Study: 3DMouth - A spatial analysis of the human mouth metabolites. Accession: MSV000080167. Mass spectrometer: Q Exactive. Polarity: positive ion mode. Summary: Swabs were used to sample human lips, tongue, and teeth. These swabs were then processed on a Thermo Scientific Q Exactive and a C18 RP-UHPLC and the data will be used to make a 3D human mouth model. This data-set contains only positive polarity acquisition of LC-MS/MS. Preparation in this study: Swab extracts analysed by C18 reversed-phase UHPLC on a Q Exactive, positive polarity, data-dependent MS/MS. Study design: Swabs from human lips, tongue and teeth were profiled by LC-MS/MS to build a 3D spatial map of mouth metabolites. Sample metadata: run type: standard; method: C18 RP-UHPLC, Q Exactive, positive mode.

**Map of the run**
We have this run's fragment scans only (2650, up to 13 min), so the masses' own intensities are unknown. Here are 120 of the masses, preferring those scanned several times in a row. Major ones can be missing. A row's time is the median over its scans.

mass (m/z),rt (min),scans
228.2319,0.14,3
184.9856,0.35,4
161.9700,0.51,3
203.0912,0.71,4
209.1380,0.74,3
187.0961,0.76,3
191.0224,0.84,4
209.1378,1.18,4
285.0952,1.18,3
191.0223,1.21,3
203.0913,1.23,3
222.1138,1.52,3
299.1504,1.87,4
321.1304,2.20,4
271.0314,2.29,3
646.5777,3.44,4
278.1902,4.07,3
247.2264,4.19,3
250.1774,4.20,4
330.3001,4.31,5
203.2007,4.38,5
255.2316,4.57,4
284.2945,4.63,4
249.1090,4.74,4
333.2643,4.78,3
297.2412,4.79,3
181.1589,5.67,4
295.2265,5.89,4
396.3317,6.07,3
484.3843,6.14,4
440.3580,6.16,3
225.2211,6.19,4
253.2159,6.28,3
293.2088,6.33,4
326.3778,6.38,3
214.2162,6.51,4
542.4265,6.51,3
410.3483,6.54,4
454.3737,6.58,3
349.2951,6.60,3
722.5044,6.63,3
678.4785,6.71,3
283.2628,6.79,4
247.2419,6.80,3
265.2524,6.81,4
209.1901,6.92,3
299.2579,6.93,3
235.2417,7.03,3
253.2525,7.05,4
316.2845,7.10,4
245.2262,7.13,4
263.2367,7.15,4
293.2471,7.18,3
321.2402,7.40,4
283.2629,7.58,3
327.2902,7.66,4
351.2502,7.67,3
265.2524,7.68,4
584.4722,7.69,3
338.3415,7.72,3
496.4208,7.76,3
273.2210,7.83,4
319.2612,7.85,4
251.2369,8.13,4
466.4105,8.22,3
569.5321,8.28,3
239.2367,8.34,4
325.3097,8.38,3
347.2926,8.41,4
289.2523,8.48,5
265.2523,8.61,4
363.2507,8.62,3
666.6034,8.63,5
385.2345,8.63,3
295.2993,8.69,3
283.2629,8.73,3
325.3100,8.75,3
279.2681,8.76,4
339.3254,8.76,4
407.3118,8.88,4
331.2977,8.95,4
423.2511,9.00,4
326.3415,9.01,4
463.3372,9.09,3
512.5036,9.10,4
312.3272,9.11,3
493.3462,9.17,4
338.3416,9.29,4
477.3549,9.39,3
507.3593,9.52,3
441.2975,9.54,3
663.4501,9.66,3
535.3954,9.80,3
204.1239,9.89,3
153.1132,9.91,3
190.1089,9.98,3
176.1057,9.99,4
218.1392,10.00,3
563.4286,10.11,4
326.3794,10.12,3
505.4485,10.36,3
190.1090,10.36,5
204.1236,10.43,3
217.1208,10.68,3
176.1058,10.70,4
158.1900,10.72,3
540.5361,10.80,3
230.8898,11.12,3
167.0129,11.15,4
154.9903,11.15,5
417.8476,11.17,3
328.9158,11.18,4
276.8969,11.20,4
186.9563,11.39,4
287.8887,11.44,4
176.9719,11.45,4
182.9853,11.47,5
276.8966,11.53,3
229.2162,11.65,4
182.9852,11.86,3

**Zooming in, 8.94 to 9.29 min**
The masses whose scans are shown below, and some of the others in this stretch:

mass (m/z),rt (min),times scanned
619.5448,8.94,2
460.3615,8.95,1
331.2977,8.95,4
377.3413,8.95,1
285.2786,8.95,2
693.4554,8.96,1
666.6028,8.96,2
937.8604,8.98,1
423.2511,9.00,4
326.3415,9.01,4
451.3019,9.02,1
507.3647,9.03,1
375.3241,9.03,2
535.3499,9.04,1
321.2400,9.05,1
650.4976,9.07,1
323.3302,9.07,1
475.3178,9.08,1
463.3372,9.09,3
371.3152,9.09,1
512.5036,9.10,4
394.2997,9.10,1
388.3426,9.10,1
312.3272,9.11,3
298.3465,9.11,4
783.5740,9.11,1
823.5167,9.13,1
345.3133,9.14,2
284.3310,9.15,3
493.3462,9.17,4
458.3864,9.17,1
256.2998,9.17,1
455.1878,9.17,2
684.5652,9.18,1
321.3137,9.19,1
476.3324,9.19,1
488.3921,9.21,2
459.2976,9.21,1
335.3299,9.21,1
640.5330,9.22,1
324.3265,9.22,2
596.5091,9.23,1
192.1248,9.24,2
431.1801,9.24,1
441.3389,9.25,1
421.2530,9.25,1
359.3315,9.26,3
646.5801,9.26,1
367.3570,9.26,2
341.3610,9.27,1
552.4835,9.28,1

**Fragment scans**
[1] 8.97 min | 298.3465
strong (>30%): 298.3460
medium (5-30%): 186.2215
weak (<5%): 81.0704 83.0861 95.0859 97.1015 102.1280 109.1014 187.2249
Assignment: The ion is C20H44N+. Class: Organonitrogen compounds.
Assigned peaks:
- m/z 298.3460 C20H44N+ (precursor)
- m/z 186.2215 C12H28N+
- m/z 102.1280 C6H16N+
- m/z 97.1015 C7H13+
- m/z 83.0861 C6H11+

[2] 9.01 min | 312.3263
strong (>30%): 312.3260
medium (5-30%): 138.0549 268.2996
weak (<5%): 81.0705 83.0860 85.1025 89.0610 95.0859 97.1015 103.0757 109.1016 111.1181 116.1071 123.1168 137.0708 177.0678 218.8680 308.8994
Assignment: C20H42NO+; most likely C20H41NO as [M+H]+. No structure assigned.

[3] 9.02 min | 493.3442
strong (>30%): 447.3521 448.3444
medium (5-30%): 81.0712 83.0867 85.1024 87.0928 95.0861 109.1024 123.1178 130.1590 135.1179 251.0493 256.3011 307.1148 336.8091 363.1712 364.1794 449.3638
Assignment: By mass alone: 130.1590 C8H20N+, 95.0861 C7H11+. Formula: undetermined. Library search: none.

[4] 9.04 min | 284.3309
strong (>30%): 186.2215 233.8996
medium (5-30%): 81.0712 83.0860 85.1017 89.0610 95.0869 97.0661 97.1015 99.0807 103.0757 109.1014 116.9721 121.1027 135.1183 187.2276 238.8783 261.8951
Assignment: By mass alone: 85.1017 C6H13+, 83.0860 C6H11+. Formula: undetermined. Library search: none.

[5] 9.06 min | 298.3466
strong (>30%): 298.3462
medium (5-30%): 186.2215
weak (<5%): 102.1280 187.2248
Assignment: The ion is C20H44N+. Class: Organonitrogen compounds.
Assigned peaks:
- m/z 298.3462 C20H44N+ (precursor)
- m/z 186.2215 C12H28N+
- m/z 102.1280 C6H16N+

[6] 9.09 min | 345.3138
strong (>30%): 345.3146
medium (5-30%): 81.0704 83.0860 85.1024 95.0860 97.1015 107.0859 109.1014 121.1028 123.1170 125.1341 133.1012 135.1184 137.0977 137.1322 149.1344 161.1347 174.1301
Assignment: Best ion formula, uncertain: C22H42NaO+. This ion alone may not settle the call.

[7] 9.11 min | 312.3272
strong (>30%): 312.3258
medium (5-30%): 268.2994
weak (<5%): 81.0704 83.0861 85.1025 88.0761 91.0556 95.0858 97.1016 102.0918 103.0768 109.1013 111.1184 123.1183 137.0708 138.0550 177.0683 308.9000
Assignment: C20H42NO+; most likely C20H41NO as [M+H]+. No structure assigned.
Assigned peaks:
- m/z 312.3258 C20H42NO+ (precursor)
- m/z 268.2994 C18H38N+ loss of C2H4O
- m/z 109.1013 C8H13+
- m/z 102.0918 C5H12NO+
- m/z 97.1016 C7H13+
- m/z 95.0858 C7H11+
- m/z 88.0761 C4H10NO+
- m/z 83.0861 C6H11+
- m/z 81.0704 C6H9+

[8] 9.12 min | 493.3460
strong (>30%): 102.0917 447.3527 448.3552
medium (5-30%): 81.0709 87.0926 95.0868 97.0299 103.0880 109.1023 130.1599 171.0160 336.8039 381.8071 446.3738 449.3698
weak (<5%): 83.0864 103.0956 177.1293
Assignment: By mass alone: 130.1599 C8H20N+, 102.0917 C5H12NO+. Formula: undetermined. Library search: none.

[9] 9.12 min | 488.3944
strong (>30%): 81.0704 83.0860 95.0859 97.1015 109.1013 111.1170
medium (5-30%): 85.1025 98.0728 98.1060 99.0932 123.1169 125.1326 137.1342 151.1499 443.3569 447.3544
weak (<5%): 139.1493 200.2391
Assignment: C27H54NO6+; most likely C27H50O6 as [M+NH4]+. No structure assigned.
Assigned peaks:
- m/z 139.1493 C10H19+
- m/z 125.1326 C9H17+
- m/z 111.1170 C8H15+
- m/z 109.1013 C8H13+
- m/z 97.1015 C7H13+
- m/z 95.0859 C7H11+
- m/z 83.0860 C6H11+
- m/z 81.0704 C6H9+

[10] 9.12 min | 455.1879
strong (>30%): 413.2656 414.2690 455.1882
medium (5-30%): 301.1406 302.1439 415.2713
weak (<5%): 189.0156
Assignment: The ion is C20H32NaO10+. This ion alone may not settle the call. Some main peaks are unassigned, so the spectrum may be mixed.

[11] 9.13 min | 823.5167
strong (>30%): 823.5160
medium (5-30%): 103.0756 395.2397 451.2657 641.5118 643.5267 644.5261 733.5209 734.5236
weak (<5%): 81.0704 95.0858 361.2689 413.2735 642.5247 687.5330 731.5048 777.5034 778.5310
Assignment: By mass alone: 103.0756 C5H11O2+, 95.0858 C7H11+, 81.0704 C6H9+. Formula: undetermined. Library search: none.

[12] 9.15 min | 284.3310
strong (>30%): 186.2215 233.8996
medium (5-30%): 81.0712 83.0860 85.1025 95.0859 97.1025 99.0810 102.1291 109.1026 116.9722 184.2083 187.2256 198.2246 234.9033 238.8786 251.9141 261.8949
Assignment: By mass alone: 83.0860 C6H11+. Formula: undetermined. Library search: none.

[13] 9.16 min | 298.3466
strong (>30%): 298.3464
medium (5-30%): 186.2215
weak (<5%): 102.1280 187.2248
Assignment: The ion is C20H44N+. Class: Organonitrogen compounds.
Assigned peaks:
- m/z 298.3464 C20H44N+ (precursor)
- m/z 186.2215 C12H28N+
- m/z 102.1280 C6H16N+

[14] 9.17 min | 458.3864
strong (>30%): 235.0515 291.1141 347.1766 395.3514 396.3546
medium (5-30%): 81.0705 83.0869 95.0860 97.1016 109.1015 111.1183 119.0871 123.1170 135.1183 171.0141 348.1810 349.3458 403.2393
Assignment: By mass alone: 109.1015 C8H13+, 97.1016 C7H13+, 95.0860 C7H11+, 81.0705 C6H9+. Formula: undetermined. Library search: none.

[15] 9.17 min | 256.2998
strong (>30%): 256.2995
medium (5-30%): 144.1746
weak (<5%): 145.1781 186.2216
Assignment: The ion is C17H38N+.
Assigned peaks:
- m/z 256.2995 C17H38N+ (precursor)
- m/z 186.2216 C12H28N+ loss of C5H10
- m/z 144.1746 C9H22N+

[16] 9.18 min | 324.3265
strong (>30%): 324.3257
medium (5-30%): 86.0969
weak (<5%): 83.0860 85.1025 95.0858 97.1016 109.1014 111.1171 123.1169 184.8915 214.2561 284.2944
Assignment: Formula candidates: C21H42NO+ 0.78. Top candidate: [M+H]+ of C21H41NO. Under C21H42NO+: assigned product ions: 284.2944 C18H38NO+, 111.1171 C8H15+, 109.1014 C8H13+, 97.1016 C7H13+, 95.0858 C7H11+, 86.0969 C5H12N+, 83.0860 C6H11+. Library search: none.

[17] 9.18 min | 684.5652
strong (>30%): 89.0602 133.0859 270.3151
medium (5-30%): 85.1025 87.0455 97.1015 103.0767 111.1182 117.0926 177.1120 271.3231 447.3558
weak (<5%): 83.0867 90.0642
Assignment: By mass alone: 133.0859 C6H13O3+, 97.1015 C7H13+, 89.0602 C4H9O2+. Formula: undetermined. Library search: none.

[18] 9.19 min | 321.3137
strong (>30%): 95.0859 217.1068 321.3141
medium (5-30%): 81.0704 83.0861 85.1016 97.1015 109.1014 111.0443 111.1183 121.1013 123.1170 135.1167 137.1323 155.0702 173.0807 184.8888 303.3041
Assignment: The ion is C22H41O+.
Assigned peaks:
- m/z 321.3141 C22H41O+ (precursor)
- m/z 303.3041 C22H39+ loss of H2O
- m/z 137.1323 C10H17+
- m/z 135.1167 C10H15+
- m/z 121.1013 C9H13+
- m/z 109.1014 C8H13+
- m/z 97.1015 C7H13+
- m/z 95.0859 C7H11+
- m/z 85.1016 C6H13+
- m/z 83.0861 C6H11+
- m/z 81.0704 C6H9+

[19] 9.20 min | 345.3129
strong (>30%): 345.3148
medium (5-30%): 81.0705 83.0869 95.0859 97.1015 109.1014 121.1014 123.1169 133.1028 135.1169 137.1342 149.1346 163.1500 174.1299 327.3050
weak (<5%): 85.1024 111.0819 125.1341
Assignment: By mass alone: 135.1169 C10H15+, 121.1014 C9H13+, 109.1014 C8H13+, 97.1015 C7H13+, 95.0859 C7H11+, 81.0705 C6H9+. Formula: undetermined. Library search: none.

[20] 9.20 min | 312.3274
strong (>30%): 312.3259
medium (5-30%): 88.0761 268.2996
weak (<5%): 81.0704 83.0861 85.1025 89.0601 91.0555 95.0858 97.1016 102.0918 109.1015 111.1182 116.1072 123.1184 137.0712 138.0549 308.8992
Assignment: C20H42NO+; most likely C20H41NO as [M+H]+. No structure assigned.
Assigned peaks:
- m/z 312.3259 C20H42NO+ (precursor)
- m/z 268.2996 C18H38N+ loss of C2H4O
- m/z 116.1072 C6H14NO+
- m/z 109.1015 C8H13+
- m/z 102.0918 C5H12NO+
- m/z 97.1016 C7H13+
- m/z 95.0858 C7H11+
- m/z 88.0761 C4H10NO+
- m/z 83.0861 C6H11+
- m/z 81.0704 C6H9+

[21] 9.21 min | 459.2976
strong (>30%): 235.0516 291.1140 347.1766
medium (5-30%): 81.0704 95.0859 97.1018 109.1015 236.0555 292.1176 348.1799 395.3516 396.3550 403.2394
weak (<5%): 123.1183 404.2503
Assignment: By mass alone: 109.1015 C8H13+, 97.1018 C7H13+, 95.0859 C7H11+, 81.0704 C6H9+. Formula: undetermined. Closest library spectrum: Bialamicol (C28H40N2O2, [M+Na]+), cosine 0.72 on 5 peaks; too weak to name it.

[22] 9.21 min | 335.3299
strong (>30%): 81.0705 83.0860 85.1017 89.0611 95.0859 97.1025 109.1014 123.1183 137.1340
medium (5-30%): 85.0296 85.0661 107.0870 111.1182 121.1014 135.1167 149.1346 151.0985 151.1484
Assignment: By mass alone: 151.1484 C11H19+, 135.1167 C10H15+, 121.1014 C9H13+, 109.1014 C8H13+, 95.0859 C7H11+, 85.1017 C6H13+, 83.0860 C6H11+, 81.0705 C6H9+. Formula candidates: C23H43O+ 0.48. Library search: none.

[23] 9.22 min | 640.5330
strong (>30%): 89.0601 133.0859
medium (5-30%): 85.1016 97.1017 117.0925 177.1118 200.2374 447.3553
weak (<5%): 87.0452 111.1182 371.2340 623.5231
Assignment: [M+NH4]+ of C34H70O9; a weak lead is CCCCCCCCCCCCCCCCCCOCCOCCOCCOCCOCCOCCOCCOCCO or something close to it. Class: Organooxygen compounds.
Assigned peaks:
- m/z 200.2374 C13H30N+
- m/z 97.1017 C7H13+
- m/z 85.1016 C6H13+

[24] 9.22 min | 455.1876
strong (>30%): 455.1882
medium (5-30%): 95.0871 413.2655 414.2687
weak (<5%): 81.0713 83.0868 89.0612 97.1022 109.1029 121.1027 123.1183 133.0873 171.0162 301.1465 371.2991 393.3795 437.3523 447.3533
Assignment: Best ion formula, uncertain: C20H32NaO10+. This ion alone may not settle the call.

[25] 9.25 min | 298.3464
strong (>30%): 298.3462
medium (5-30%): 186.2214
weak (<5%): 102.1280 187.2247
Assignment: The ion is C20H44N+. Class: Organonitrogen compounds.
Assigned peaks:
- m/z 298.3462 C20H44N+ (precursor)
- m/z 186.2214 C12H28N+
- m/z 102.1280 C6H16N+

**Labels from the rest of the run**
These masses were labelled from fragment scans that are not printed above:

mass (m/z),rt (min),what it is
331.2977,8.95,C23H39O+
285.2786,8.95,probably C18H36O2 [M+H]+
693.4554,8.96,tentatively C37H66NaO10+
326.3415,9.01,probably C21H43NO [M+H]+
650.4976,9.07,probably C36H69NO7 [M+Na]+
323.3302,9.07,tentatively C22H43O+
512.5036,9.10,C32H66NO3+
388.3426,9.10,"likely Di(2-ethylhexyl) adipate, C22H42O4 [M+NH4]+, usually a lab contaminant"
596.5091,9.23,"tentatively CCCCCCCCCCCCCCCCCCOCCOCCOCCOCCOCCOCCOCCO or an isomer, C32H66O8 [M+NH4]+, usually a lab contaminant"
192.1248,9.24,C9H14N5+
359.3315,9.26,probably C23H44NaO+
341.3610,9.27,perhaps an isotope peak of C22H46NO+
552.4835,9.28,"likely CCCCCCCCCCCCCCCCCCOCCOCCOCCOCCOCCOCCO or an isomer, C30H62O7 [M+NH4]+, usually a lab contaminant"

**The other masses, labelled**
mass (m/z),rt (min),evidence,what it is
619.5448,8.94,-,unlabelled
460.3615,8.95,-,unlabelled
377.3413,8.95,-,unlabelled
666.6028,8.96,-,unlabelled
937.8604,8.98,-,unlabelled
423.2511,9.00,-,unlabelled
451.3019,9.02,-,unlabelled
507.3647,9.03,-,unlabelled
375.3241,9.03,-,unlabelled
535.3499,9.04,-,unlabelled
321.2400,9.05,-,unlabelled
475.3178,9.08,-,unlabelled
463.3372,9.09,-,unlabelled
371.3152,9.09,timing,"probably [M+H]+ of the molecule that gives 388.3426 (likely Di(2-ethylhexyl) adipate), usually a lab contaminant"
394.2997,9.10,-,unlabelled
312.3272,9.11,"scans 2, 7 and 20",probably C20H41NO [M+H]+
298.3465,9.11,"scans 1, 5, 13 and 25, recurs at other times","C20H44N+ (perhaps background, or a peak's tail)"
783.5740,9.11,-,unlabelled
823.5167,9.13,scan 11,unlabelled
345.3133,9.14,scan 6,tentatively C22H42NaO+
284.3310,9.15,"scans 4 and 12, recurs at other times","unlabelled (perhaps background, or a peak's tail)"
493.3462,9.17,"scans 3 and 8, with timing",probably [M+Na]+ of the molecule that gives 488.3921 (C27H50O6)
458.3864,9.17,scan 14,unlabelled
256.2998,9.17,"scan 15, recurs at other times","C17H38N+ (perhaps background, or a peak's tail)"
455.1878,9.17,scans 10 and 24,probably C20H32NaO10+ (the spectrum may be mixed)
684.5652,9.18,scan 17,unlabelled
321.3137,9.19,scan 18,C22H41O+
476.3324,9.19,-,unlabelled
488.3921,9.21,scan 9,probably C27H50O6 [M+NH4]+
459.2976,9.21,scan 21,unlabelled
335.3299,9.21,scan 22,unlabelled
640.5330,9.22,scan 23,"tentatively CCCCCCCCCCCCCCCCCCOCCOCCOCCOCCOCCOCCOCCOCCO or an isomer, C34H70O9 [M+NH4]+, usually a lab contaminant"
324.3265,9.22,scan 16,unlabelled
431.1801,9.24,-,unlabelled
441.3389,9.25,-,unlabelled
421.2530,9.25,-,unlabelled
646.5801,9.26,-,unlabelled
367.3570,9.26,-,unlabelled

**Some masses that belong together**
- At 9.10 min, 2 masses probably come from one molecule, likely Di(2-ethylhexyl) adipate (C22H42O4), usually a lab contaminant: 388.3426 [M+NH4]+ and 371.3152 [M+H]+.
- At 9.21 min, 2 masses probably come from one molecule, C27H50O6: 488.3921 [M+NH4]+ and 493.3462 [M+Na]+.